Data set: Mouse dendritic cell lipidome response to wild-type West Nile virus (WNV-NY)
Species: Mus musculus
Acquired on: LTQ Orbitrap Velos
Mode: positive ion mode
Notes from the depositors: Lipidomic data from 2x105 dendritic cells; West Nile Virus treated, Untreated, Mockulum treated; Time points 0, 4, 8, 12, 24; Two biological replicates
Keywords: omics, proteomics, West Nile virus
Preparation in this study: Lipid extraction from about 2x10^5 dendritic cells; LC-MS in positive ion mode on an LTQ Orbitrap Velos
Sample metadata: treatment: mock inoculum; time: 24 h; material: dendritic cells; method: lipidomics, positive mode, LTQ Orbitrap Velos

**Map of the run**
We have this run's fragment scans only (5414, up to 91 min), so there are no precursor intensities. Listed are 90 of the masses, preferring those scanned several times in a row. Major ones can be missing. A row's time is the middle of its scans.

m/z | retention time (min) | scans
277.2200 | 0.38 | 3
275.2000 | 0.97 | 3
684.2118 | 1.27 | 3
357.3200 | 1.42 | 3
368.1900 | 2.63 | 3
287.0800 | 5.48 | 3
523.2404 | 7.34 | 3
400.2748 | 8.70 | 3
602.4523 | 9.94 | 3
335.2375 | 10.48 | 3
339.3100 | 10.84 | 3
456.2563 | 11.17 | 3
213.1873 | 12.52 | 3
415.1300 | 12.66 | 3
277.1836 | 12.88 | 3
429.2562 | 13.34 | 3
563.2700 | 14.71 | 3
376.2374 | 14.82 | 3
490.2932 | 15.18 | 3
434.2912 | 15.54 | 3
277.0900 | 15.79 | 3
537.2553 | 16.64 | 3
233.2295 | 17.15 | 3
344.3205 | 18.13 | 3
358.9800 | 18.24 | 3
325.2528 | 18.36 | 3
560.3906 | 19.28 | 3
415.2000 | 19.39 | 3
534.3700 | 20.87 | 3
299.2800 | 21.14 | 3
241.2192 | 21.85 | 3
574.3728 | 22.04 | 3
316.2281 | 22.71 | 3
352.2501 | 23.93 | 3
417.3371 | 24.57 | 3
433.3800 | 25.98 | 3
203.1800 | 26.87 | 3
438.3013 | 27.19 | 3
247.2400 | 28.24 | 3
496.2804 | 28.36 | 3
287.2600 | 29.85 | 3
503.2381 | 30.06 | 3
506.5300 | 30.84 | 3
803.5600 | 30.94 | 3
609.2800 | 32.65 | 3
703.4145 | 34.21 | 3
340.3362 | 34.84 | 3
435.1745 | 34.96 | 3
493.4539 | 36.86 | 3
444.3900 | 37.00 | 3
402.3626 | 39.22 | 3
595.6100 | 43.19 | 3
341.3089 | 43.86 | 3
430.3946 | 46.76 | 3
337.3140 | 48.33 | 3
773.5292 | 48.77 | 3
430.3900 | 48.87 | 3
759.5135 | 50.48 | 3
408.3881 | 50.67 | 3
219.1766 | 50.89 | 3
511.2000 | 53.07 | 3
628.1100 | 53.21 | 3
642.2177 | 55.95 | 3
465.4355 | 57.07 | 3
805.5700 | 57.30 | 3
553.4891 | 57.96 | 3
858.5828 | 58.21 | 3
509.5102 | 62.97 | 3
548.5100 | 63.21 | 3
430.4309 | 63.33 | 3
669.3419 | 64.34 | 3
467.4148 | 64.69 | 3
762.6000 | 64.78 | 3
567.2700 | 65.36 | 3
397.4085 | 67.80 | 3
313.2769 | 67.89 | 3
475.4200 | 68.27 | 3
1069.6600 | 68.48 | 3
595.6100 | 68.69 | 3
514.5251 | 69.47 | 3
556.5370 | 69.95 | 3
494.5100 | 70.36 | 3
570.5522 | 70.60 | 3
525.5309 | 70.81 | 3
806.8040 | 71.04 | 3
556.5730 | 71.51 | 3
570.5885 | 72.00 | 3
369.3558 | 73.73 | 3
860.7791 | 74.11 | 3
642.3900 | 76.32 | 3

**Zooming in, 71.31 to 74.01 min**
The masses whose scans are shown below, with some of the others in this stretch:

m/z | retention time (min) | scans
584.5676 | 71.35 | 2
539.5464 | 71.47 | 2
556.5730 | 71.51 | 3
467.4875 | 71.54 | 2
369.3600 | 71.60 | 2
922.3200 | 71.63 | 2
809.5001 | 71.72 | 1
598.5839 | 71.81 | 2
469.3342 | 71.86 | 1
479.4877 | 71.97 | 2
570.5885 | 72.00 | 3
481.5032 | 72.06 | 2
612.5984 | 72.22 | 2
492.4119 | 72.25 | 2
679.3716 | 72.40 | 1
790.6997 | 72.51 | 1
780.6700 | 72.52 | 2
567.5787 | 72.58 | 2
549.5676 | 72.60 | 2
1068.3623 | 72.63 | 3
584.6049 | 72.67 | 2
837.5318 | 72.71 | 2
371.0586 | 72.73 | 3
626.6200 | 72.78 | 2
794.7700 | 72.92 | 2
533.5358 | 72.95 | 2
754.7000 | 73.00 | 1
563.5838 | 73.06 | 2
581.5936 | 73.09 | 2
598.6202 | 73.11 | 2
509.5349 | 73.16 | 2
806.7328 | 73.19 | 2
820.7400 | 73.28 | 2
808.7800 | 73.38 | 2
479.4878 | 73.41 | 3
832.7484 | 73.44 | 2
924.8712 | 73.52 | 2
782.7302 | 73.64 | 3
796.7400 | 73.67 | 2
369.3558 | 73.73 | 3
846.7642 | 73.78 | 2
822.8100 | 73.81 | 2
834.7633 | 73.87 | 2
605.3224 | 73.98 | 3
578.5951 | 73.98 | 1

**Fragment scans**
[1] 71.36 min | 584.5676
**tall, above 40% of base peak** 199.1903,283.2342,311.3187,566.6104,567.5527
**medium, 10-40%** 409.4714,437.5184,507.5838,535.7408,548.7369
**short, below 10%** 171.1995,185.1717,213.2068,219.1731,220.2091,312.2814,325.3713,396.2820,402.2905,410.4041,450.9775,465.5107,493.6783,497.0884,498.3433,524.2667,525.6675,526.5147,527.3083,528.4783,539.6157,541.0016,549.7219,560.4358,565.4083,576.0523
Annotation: Best ion formula, uncertain: C36H74NO4+. A better scan would help confirm this. Much of the strong signal is not assigned to this ion.

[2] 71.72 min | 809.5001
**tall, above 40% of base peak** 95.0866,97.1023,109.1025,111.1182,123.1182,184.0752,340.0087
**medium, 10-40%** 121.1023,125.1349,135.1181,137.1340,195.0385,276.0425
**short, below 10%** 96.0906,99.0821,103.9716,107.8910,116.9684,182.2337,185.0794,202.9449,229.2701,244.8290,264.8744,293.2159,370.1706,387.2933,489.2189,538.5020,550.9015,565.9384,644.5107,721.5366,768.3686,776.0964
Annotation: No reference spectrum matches. No confident formula. By mass alone: 137.1340 C10H17+, 135.1181 C10H15+, 123.1182 C9H15+, 121.1023 C9H13+, 111.1182 C8H15+, 109.1025 C8H13+, 99.0821 C6H11O+, 97.1023 C7H13+, 95.0866 C7H11+.

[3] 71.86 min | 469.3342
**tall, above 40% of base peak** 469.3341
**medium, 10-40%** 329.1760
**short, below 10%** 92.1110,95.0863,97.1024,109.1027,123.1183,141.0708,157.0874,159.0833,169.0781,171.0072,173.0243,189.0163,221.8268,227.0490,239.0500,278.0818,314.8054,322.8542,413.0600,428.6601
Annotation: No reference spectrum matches. No confident formula. By mass alone: 141.0708 C11H9+, 123.1183 C9H15+, 109.1027 C8H13+, 97.1024 C7H13+, 95.0863 C7H11+.

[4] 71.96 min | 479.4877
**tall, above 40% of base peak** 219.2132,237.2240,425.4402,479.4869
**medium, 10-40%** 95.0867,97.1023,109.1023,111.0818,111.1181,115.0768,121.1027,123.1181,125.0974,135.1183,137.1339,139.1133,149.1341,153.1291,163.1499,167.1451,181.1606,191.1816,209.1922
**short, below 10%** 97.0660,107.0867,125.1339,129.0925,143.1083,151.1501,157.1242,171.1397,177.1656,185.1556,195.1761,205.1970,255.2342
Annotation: Tentatively [(Z)-tetradec-5-enyl] octadecanoate, CCCCCCCCC=CCCCCOC(=O)CCCCCCCCCCCCCCCCC or a related isomer (C32H62O2, [M+H]+).
Peak formulas, by exact mass:
  95.0867 = C7H11+
  97.0660 = C6H9O+
  97.1023 = C7H13+
  107.0867 = C8H11+
  109.1023 = C8H13+
  111.0818 = C7H11O+
  111.1181 = C8H15+
  115.0768 = C6H11O2+
  121.1027 = C9H13+
  123.1181 = C9H15+
  125.0974 = C8H13O+
  125.1339 = C9H17+
  129.0925 = C7H13O2+
  135.1183 = C10H15+
  137.1339 = C10H17+
  139.1133 = C9H15O+
  143.1083 = C8H15O2+
  149.1341 = C11H17+
  151.1501 = C11H19+
  153.1291 = C10H17O+
  157.1242 = C9H17O2+
  163.1499 = C12H19+
  167.1451 = C11H19O+
  171.1397 = C10H19O2+
  177.1656 = C13H21+
  181.1606 = C12H21O+
  185.1556 = C11H21O2+
  191.1816 = C14H23+
  195.1761 = C13H23O+
  205.1970 = C15H25+
  209.1922 = C14H25O+
  219.2132 = C16H27+
  237.2240 = C16H29O+
  255.2342 = C16H31O2+
  425.4402 = C28H57O2+
  479.4869 = C32H63O2+ precursor

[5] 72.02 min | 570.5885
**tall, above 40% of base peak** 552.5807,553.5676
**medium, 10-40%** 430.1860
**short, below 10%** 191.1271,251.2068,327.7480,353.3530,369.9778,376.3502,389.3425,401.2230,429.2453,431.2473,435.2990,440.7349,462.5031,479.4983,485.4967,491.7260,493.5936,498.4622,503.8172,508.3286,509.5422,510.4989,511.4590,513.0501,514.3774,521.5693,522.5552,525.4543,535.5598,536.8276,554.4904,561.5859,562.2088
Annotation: Best ion formula, uncertain: C36H76NO3+.
Peak formulas, by exact mass:
  485.4967 = C31H65O3+
  552.5807 = C36H74NO2+

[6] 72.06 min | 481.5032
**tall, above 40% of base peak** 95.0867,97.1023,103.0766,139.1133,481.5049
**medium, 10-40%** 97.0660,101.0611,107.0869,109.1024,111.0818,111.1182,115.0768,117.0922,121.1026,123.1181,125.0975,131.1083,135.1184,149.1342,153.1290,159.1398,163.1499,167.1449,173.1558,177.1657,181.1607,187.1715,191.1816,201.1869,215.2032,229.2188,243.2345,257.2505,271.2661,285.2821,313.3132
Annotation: Tentatively Methyl hentriacontanoate, CCCCCCCCCCCCCCCCCCCCCCCCCCCCCCC(=O)OC or a related isomer (C32H64O2, [M+H]+).
Peak formulas, by exact mass:
  95.0867 = C7H11+
  97.0660 = C6H9O+
  97.1023 = C7H13+
  101.0611 = C5H9O2+
  103.0766 = C5H11O2+
  107.0869 = C8H11+
  109.1024 = C8H13+
  111.0818 = C7H11O+
  111.1182 = C8H15+
  115.0768 = C6H11O2+
  117.0922 = C6H13O2+
  121.1026 = C9H13+
  123.1181 = C9H15+
  125.0975 = C8H13O+
  131.1083 = C7H15O2+
  135.1184 = C10H15+
  139.1133 = C9H15O+
  149.1342 = C11H17+
  153.1290 = C10H17O+
  159.1398 = C9H19O2+
  163.1499 = C12H19+
  167.1449 = C11H19O+
  173.1558 = C10H21O2+
  177.1657 = C13H21+
  181.1607 = C12H21O+
  187.1715 = C11H23O2+
  191.1816 = C14H23+
  201.1869 = C12H25O2+
  215.2032 = C13H27O2+
  229.2188 = C14H29O2+
  243.2345 = C15H31O2+
  257.2505 = C16H33O2+
  271.2661 = C17H35O2+
  285.2821 = C18H37O2+
  313.3132 = C20H41O2+
  481.5049 = C32H65O2+ precursor
Structure candidates for C32H64O2 [M+H]+, most likely first:
  Methyl hentriacontanoate, CCCCCCCCCCCCCCCCCCCCCCCCCCCCCCC(=O)OC (0.21)
  ethyl triacontanoate, CCCCCCCCCCCCCCCCCCCCCCCCCCCCCC(=O)OCC (0.05)
  hexyl hexacosanoate, CCCCCCCCCCCCCCCCCCCCCCCCCC(=O)OCCCCCC (0.04)
  something else (0.70)

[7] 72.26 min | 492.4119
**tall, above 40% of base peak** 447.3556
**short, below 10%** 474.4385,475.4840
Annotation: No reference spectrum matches. Tentative formulas, best first: C27H58NO4S+, score 0.17. Neutral losses: C2H7N to 447.3556.

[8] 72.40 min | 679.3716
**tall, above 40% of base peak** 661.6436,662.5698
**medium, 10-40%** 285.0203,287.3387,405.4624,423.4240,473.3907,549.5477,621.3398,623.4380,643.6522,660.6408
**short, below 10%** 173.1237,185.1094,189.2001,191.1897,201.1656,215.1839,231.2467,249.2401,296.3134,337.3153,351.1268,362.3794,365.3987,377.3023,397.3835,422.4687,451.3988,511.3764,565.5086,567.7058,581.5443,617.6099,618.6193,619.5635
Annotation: Best ion formula, uncertain: C34H56NaO12+.

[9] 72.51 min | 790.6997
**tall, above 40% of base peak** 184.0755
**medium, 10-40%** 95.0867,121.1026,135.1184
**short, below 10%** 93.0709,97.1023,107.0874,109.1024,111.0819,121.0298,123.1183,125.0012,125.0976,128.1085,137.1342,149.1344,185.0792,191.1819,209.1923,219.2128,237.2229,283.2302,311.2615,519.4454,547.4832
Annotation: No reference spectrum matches. No confident formula. By mass alone: 135.1184 C10H15+, 128.1085 C7H14NO+, 121.1026 C9H13+, 111.0819 C7H11O+, 109.1024 C8H13+, 95.0867 C7H11+.

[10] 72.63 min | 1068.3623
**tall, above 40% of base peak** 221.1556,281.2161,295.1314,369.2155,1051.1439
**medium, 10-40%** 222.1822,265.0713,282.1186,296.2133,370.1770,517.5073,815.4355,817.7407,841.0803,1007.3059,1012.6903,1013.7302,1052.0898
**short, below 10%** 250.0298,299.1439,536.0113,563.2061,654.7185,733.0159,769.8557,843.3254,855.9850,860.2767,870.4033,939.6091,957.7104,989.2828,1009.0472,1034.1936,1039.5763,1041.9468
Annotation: Likely siloxane background ion. A better scan would help confirm this.

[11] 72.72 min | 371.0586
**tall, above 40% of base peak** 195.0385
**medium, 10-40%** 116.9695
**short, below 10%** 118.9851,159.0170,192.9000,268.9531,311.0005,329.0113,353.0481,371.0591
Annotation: Likely metal adduct ion.

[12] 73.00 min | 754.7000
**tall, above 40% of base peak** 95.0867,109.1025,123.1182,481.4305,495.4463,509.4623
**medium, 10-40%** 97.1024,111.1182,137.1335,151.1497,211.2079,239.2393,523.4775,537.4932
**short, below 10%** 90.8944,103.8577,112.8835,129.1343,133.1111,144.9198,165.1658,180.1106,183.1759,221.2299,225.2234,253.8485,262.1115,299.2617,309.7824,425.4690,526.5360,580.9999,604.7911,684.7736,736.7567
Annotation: triacylglycerol; TG 43:0; C46H88O6; [M+NH4]+.
Peak formulas, by exact mass:
  95.0867 = C7H11+
  97.1024 = C7H13+
  109.1025 = C8H13+
  111.1182 = C8H15+
  123.1182 = C9H15+
  137.1335 = C10H17+
  151.1497 = C11H19+
  165.1658 = C12H21+
  183.1759 = C12H23O+
  211.2079 = C14H27O+
  221.2299 = C16H29+
  225.2234 = C15H29O+
  239.2393 = C16H31O+
  299.2617 = C18H35O3+
  481.4305 = C30H57O4+
  495.4463 = C31H59O4+
  509.4623 = C32H61O4+
  523.4775 = C33H63O4+
  537.4932 = C34H65O4+

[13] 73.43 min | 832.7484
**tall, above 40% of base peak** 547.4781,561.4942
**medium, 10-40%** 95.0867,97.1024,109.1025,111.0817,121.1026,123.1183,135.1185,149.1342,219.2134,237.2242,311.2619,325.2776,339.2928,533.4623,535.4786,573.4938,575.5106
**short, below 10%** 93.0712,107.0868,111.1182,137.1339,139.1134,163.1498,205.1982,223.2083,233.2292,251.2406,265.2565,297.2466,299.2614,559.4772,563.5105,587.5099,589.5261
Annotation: Level 3: TG 49:3 | C52H94O6 | [M+NH4]+.
Peak formulas, by exact mass:
  93.0712 = C7H9+
  95.0867 = C7H11+
  97.1024 = C7H13+
  107.0868 = C8H11+
  109.1025 = C8H13+
  111.0817 = C7H11O+
  111.1182 = C8H15+
  121.1026 = C9H13+
  123.1183 = C9H15+
  135.1185 = C10H15+
  137.1339 = C10H17+
  149.1342 = C11H17+
  163.1498 = C12H19+
  205.1982 = C15H25+
  219.2134 = C16H27+
  233.2292 = C17H29+
  237.2242 = C16H29O+
  251.2406 = C17H31O+
  265.2565 = C18H33O+
  299.2614 = C18H35O3+
  311.2619 = C19H35O3+
  325.2776 = C20H37O3+
  339.2928 = C21H39O3+
  533.4623 = C34H61O4+
  535.4786 = C34H63O4+
  547.4781 = C35H63O4+
  559.4772 = C36H63O4+
  561.4942 = C36H65O4+
  563.5105 = C36H67O4+
  573.4938 = C37H65O4+
  575.5106 = C37H67O4+
  589.5261 = C38H69O4+

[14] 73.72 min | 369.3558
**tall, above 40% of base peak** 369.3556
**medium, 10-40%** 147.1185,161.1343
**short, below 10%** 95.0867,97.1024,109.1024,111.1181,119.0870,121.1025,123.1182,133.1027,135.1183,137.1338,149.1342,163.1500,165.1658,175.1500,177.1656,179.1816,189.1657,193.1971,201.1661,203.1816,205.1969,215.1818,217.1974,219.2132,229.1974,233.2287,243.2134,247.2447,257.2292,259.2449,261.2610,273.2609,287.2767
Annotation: [M+H-H2O]+ of C27H46O; best candidate, uncertain: Cholesterol, CC(C)CCCC(C)C1CCC2C3CC=C4CC(O)CCC4(C)C3CCC12C. Likely class: Steroids and steroid derivatives.
Peak formulas, by exact mass:
  95.0867 = C7H11+
  97.1024 = C7H13+
  109.1024 = C8H13+
  111.1181 = C8H15+
  119.0870 = C9H11+
  121.1025 = C9H13+
  123.1182 = C9H15+
  133.1027 = C10H13+
  135.1183 = C10H15+
  137.1338 = C10H17+
  147.1185 = C11H15+
  149.1342 = C11H17+
  161.1343 = C12H17+
  163.1500 = C12H19+
  165.1658 = C12H21+
  175.1500 = C13H19+
  177.1656 = C13H21+
  179.1816 = C13H23+
  189.1657 = C14H21+
  193.1971 = C14H25+
  201.1661 = C15H21+
  203.1816 = C15H23+
  205.1969 = C15H25+
  215.1818 = C16H23+
  217.1974 = C16H25+
  219.2132 = C16H27+
  229.1974 = C17H25+
  233.2287 = C17H29+
  243.2134 = C18H27+
  247.2447 = C18H31+
  257.2292 = C19H29+
  259.2449 = C19H31+
  261.2610 = C19H33+
  273.2609 = C20H33+
  287.2767 = C21H35+
  369.3556 = C27H45+ precursor
Structure candidates for C27H46O [M+H-H2O]+, most likely first:
  Cholesterol, CC(C)CCCC(C)C1CCC2C3CC=C4CC(O)CCC4(C)C3CCC12C (0.50)
  something else (0.50)

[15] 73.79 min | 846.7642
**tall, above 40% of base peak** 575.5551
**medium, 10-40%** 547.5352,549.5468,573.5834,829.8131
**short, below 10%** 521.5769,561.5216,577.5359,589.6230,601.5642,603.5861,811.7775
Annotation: The ion is C53H100NO6+. A better scan would help confirm this. Much of the strong signal is not assigned to this ion.

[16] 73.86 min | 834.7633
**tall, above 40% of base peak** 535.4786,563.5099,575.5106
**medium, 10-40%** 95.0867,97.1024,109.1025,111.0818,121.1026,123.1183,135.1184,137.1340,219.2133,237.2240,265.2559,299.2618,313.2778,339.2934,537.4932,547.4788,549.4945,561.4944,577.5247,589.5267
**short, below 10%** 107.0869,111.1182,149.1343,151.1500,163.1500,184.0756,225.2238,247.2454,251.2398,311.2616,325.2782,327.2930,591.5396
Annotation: [M+NH4]+ of TG 49:2, C52H96O6 (rule-based lipid annotation). Only the total of carbons and double bonds is known.
Peak formulas, by exact mass:
  95.0867 = C7H11+
  97.1024 = C7H13+
  107.0869 = C8H11+
  109.1025 = C8H13+
  111.0818 = C7H11O+
  111.1182 = C8H15+
  121.1026 = C9H13+
  123.1183 = C9H15+
  135.1184 = C10H15+
  137.1340 = C10H17+
  149.1343 = C11H17+
  151.1500 = C11H19+
  163.1500 = C12H19+
  219.2133 = C16H27+
  225.2238 = C15H29O+
  237.2240 = C16H29O+
  247.2454 = C18H31+
  251.2398 = C17H31O+
  265.2559 = C18H33O+
  299.2618 = C18H35O3+
  311.2616 = C19H35O3+
  313.2778 = C19H37O3+
  325.2782 = C20H37O3+
  327.2930 = C20H39O3+
  339.2934 = C21H39O3+
  535.4786 = C34H63O4+
  537.4932 = C34H65O4+
  547.4788 = C35H63O4+
  549.4945 = C35H65O4+
  561.4944 = C36H65O4+
  563.5099 = C36H67O4+
  575.5106 = C37H67O4+
  577.5247 = C37H69O4+
  589.5267 = C38H69O4+
  591.5396 = C38H71O4+

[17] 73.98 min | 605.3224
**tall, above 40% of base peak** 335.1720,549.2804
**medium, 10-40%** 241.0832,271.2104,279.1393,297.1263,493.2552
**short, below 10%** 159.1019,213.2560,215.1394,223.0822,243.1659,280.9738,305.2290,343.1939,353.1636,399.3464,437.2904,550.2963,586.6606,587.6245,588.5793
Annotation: The ion is C33H51O6P2+. A better scan would help confirm this.

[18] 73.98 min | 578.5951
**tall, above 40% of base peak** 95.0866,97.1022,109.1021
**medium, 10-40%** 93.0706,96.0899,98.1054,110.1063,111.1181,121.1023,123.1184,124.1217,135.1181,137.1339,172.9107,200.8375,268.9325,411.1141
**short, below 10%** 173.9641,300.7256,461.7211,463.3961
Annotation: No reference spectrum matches. No confident formula. By mass alone: 137.1339 C10H17+, 135.1181 C10H15+, 123.1184 C9H15+, 121.1023 C9H13+, 111.1181 C8H15+, 109.1021 C8H13+, 97.1022 C7H13+, 95.0866 C7H11+, 93.0706 C7H9+.

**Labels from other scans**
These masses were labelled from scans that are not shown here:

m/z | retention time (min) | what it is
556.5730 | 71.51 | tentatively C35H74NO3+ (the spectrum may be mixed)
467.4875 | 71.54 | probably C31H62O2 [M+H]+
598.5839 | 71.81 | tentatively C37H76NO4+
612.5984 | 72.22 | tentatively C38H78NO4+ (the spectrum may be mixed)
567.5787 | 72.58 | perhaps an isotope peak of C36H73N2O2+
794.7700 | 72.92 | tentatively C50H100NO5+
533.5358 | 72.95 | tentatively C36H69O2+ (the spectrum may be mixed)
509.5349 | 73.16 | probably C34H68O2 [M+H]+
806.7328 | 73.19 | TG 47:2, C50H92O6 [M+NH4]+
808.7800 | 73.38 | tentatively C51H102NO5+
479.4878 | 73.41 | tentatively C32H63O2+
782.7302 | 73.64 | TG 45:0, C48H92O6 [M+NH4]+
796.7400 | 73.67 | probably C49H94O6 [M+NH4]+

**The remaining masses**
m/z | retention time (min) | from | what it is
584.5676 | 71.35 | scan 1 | tentatively C36H74NO4+ (the spectrum may be mixed)
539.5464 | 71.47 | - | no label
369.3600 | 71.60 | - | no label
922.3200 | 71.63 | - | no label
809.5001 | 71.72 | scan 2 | no label
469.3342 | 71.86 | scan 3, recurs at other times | no label (perhaps background, or a peak's tail)
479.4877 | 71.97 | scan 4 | tentatively [(Z)-tetradec-5-enyl] octadecanoate or an isomer, C32H62O2 [M+H]+
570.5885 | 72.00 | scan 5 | tentatively C36H76NO3+
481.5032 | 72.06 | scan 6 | tentatively Methyl hentriacontanoate or an isomer, C32H64O2 [M+H]+
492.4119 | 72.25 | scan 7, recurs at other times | no label (perhaps background, or a peak's tail)
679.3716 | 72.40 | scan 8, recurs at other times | tentatively C34H56NaO12+ (perhaps background, or a peak's tail)
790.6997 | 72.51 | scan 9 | no label
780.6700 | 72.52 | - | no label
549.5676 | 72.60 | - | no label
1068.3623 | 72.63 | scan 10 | probably a siloxane background ion
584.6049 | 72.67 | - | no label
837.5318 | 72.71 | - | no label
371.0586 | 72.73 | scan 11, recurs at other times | probably a metal adduct ion (perhaps background, or a peak's tail)
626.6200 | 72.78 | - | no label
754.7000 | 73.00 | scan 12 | TG 43:0, C46H88O6 [M+NH4]+
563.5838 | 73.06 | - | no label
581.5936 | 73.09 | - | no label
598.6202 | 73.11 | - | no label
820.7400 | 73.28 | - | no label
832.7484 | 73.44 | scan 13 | TG 49:3, C52H94O6 [M+NH4]+
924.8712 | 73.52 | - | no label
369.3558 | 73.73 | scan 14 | tentatively Cholesterol, C27H46O [M+H-H2O]+
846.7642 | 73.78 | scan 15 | probably C53H100NO6+ (the spectrum may be mixed)
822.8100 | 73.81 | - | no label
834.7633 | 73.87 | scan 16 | TG 49:2, C52H96O6 [M+NH4]+
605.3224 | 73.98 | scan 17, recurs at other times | probably C33H51O6P2+ (perhaps background, or a peak's tail)
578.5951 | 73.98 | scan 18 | no label